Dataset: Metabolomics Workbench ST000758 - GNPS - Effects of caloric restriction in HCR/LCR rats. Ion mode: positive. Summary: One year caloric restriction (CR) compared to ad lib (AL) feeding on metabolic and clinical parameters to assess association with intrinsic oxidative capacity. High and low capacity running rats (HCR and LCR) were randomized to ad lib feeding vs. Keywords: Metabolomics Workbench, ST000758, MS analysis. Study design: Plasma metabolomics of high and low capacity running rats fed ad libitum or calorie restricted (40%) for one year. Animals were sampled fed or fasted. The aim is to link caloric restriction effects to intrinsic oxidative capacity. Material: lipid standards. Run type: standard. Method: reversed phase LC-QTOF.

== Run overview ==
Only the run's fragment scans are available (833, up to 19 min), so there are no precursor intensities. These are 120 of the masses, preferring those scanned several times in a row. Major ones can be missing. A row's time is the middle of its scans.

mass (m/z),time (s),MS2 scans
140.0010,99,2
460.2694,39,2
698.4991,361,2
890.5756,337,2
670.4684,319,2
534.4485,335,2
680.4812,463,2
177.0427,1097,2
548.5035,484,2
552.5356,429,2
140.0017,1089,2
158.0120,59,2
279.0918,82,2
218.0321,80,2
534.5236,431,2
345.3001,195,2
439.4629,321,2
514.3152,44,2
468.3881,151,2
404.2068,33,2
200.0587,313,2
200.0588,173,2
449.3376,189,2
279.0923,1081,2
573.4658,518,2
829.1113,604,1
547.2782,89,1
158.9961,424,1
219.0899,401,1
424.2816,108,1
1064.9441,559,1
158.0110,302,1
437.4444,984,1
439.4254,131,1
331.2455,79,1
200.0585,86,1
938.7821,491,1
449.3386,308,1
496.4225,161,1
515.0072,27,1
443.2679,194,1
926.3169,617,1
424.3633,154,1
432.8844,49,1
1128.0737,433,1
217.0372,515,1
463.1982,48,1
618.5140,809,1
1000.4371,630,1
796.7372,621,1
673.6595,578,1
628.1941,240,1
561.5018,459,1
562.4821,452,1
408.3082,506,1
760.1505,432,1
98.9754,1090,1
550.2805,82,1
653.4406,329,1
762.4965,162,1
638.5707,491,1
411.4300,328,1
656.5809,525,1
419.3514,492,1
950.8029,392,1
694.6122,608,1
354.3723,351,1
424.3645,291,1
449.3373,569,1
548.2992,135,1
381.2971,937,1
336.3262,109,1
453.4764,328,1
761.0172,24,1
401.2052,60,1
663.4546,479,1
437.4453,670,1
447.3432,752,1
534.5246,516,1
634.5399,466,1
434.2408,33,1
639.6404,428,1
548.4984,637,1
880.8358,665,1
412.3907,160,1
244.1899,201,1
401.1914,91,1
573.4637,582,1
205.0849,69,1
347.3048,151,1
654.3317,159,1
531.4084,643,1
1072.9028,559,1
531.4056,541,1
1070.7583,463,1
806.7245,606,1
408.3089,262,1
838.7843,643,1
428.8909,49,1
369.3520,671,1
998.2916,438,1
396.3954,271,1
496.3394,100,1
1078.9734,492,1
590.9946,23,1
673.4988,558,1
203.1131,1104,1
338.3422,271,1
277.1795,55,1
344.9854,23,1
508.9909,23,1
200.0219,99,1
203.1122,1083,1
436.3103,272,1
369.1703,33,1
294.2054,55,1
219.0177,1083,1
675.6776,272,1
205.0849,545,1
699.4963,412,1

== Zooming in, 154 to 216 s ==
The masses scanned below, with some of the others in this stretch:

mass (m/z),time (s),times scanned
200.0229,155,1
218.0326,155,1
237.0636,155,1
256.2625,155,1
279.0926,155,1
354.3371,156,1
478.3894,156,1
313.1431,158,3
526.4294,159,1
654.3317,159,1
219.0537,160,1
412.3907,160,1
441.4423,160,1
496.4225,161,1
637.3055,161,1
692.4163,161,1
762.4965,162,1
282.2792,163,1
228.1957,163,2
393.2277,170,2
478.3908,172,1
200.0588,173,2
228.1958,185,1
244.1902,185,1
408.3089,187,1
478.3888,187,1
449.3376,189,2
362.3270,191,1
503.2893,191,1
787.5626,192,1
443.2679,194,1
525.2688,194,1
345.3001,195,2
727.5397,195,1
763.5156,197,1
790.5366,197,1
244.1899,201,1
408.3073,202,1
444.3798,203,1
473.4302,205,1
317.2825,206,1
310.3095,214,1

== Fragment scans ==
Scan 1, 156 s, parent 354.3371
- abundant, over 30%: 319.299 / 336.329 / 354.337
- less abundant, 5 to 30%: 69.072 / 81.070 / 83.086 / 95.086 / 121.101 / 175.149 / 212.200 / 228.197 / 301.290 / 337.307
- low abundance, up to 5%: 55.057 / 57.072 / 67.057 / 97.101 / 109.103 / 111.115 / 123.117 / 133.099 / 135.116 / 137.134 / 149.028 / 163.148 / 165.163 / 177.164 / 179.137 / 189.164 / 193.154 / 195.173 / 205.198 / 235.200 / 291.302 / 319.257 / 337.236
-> Ion formula C22H44NO2+; adduct and structure open.
Assigned peaks: 354.337 = C22H44NO2+ precursor; 319.299 = C22H39O+; 301.290 = C22H37+; 228.197 = C13H26NO2+; 212.200 = C13H26NO+; 195.173 = C13H23O+; 189.164 = C14H21+; 177.164 = C13H21+; 175.149 = C13H19+; 165.163 = C12H21+; 163.148 = C12H19+; 123.117 = C9H15+; 121.101 = C9H13+; 97.101 = C7H13+; 95.086 = C7H11+; 83.086 = C6H11+; 81.070 = C6H9+

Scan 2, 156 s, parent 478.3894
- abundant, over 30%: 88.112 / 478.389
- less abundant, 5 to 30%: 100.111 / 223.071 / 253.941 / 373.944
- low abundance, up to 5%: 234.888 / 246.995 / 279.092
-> Ion formula probably C29H52NO4+.
Assigned peaks: 478.389 = C29H52NO4+ precursor; 88.112 = C5H14N+

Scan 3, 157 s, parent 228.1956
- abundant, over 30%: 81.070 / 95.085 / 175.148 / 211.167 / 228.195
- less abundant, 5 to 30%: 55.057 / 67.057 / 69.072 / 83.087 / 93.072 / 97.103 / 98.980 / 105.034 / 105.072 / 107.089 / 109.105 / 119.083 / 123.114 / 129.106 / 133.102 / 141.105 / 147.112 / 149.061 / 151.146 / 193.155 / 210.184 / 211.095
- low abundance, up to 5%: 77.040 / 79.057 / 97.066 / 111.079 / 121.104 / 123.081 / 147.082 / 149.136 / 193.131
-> Ion formula C13H26NO2+; adduct and structure open. This scan alone may not settle the call.

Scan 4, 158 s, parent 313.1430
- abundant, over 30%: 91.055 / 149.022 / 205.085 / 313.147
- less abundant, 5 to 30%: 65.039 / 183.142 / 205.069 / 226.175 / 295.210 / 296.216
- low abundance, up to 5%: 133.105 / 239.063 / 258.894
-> Fragments with one fitting formula: 91.055 C7H7+, 65.039 C5H5+. Often a marker: 91.055 (benzyl or tropylium); isomers are possible.

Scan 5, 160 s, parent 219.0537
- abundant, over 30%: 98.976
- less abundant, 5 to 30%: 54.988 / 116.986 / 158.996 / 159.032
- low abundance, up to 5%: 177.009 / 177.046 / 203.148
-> Reads as metal adduct ion.

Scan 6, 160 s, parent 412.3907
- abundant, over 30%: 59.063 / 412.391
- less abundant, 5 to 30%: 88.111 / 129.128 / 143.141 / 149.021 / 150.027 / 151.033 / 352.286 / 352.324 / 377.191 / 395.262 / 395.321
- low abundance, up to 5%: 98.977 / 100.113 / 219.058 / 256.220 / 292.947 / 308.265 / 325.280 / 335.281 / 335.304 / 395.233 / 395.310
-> Fragments with one fitting formula: 129.128 C8H17O+, 100.113 C6H14N+, 88.111 C5H14N+.

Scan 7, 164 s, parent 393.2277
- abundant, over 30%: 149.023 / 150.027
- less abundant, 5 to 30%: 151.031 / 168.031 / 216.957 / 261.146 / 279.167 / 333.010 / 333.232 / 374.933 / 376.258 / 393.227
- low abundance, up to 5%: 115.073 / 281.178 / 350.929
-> Likely formula C22H32O6 ([M+H]+, ion C22H33O6+). This scan alone may not settle the call.
Assigned peaks: 393.227 = C22H33O6+ precursor; 149.023 = C8H5O3+

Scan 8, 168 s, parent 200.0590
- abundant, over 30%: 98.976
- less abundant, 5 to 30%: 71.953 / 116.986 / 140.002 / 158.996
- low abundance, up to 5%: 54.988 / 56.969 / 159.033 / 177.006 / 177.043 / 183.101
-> Reads as calcium adduct ion (CaC7H14NO3+).

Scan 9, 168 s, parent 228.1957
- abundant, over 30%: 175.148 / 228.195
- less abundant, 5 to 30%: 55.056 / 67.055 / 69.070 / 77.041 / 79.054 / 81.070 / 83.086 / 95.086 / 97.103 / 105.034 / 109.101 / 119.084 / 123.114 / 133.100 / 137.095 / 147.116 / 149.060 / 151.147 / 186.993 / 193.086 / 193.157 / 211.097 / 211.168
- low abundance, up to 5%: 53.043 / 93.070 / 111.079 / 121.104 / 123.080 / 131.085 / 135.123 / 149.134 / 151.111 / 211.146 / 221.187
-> Ion formula C13H26NO2+; adduct and structure open.

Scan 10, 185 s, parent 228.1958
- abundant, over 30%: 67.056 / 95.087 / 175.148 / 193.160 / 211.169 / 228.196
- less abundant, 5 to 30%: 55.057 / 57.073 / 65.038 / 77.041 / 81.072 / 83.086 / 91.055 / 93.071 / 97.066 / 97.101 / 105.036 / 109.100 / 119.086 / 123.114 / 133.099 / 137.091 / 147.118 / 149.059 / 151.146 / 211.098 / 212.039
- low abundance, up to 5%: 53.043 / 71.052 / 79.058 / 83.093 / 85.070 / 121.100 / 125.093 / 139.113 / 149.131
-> Ion formula C13H26NO2+; adduct and structure open. This scan alone may not settle the call.

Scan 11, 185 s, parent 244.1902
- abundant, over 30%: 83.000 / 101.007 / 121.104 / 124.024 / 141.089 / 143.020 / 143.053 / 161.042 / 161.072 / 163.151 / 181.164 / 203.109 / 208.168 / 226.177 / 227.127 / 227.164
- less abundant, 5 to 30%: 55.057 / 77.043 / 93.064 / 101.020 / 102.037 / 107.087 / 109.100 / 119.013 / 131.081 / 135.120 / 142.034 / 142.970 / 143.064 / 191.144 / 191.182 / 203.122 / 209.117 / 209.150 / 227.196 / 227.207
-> Ion formula probably C13H26NO3+. Much of the strong signal is not assigned to this ion.

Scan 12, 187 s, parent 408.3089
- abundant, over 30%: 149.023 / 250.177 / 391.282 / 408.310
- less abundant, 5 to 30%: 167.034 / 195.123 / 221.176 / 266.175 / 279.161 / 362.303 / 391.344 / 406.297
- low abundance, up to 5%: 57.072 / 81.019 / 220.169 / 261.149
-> Likely formula C24H38O4 ([M+NH4]+, ion C24H42NO4+).
Assigned peaks: 408.310 = C24H42NO4+ precursor; 266.175 = C15H24NO3+; 221.176 = C11H25O4+; 167.034 = C8H7O4+; 149.023 = C8H5O3+

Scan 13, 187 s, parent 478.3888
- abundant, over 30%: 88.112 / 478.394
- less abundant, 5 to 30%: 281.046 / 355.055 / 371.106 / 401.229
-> Tentative formulas, best first: C29H52NO4+ 0.61. Fragments with one fitting formula: 88.112 C5H14N+.

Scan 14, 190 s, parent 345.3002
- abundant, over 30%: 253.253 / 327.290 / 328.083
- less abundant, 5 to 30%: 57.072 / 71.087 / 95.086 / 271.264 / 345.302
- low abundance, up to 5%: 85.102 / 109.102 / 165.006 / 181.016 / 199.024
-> Tentatively the lipid MG 17:0 (C20H40O4, [M+H]+).
Assigned peaks: 345.302 = C20H41O4+ precursor; 327.290 = C20H39O3+; 271.264 = C17H35O2+; 253.253 = C17H33O+; 95.086 = C7H11+

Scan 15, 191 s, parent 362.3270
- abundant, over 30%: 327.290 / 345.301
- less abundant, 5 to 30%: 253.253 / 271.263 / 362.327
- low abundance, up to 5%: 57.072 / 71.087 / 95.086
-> Appears at about the same time as scan 14, and together they fit one molecule, C20H40O4, as [M+H]+ there and [M+NH4]+ here. Likely the lipid MG 17:0 (C20H40O4, [M+NH4]+).
Assigned peaks: 362.327 = C20H44NO4+ precursor; 345.301 = C20H41O4+; 327.290 = C20H39O3+; 271.263 = C17H35O2+; 253.253 = C17H33O+; 95.086 = C7H11+

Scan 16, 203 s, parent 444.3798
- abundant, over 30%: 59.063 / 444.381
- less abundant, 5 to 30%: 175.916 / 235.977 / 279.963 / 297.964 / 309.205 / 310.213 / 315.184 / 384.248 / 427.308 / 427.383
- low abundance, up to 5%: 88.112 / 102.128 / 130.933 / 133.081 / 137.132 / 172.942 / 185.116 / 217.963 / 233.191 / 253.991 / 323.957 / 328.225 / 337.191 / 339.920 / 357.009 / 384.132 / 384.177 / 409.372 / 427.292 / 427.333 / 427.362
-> Fragments with one fitting formula: 102.128 C6H16N+, 88.112 C5H14N+.

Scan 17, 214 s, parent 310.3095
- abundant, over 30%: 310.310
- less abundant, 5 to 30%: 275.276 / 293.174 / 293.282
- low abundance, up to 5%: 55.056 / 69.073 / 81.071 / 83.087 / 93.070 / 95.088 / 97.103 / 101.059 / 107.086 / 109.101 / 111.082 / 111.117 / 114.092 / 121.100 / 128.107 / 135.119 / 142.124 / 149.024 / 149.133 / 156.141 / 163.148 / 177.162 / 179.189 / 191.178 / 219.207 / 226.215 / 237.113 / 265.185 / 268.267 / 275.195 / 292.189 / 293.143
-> Ion formula C20H40NO+; adduct and structure open. This scan alone may not settle the call.

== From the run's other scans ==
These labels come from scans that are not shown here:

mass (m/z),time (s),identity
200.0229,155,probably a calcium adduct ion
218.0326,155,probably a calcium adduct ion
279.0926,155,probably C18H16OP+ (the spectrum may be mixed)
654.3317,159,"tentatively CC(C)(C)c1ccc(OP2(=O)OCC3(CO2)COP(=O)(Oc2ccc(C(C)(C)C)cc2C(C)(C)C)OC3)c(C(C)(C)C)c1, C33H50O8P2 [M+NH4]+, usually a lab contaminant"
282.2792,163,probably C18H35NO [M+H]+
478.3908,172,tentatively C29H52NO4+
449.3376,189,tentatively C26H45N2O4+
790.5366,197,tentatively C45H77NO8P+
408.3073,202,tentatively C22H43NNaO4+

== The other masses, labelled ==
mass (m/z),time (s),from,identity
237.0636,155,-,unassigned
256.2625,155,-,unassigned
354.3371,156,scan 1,C22H44NO2+
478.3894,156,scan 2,tentatively C29H52NO4+
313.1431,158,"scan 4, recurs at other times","unassigned (perhaps background, or a peak's tail)"
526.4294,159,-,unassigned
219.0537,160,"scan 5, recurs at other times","probably a metal adduct ion (perhaps background, or a peak's tail)"
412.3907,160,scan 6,unassigned
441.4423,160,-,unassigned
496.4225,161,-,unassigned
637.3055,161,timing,"probably [M+H]+ of the molecule that gives 654.3317 (C33H50O8P2), usually a lab contaminant"
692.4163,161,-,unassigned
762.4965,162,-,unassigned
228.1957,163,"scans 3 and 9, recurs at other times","probably C13H26NO2+ (perhaps background, or a peak's tail)"
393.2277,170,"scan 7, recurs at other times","probably C22H32O6 [M+H]+ (perhaps background, or a peak's tail)"
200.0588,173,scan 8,probably a calcium adduct ion
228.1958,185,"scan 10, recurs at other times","probably C13H26NO2+ (perhaps background, or a peak's tail)"
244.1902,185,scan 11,tentatively C13H26NO3+ (the spectrum may be mixed)
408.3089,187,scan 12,probably C24H38O4 [M+NH4]+
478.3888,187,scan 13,unassigned
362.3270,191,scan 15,"likely MG 17:0, C20H40O4 [M+NH4]+"
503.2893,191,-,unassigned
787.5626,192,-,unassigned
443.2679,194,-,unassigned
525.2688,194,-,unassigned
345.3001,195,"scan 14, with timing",probably [M+H]+ of the molecule that gives 362.3270 (likely MG 17:0)
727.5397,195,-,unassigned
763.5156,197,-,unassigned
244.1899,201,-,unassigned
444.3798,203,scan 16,unassigned
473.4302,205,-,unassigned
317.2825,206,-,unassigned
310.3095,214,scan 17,probably C20H40NO+

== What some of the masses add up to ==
- At 159 s, 2 masses probably come from one molecule, tentatively CC(C)(C)c1ccc(OP2(=O)OCC3(CO2)COP(=O)(Oc2ccc(C(C)(C)C)cc2C(C)(C)C)OC3)c(C(C)(C)C)c1 (C33H50O8P2), usually a lab contaminant: 654.3317 [M+NH4]+ and 637.3055 [M+H]+.
- At 191 s, 2 masses probably come from one molecule, likely MG 17:0 (C20H40O4): 362.3270 [M+NH4]+ and 345.3001 [M+H]+.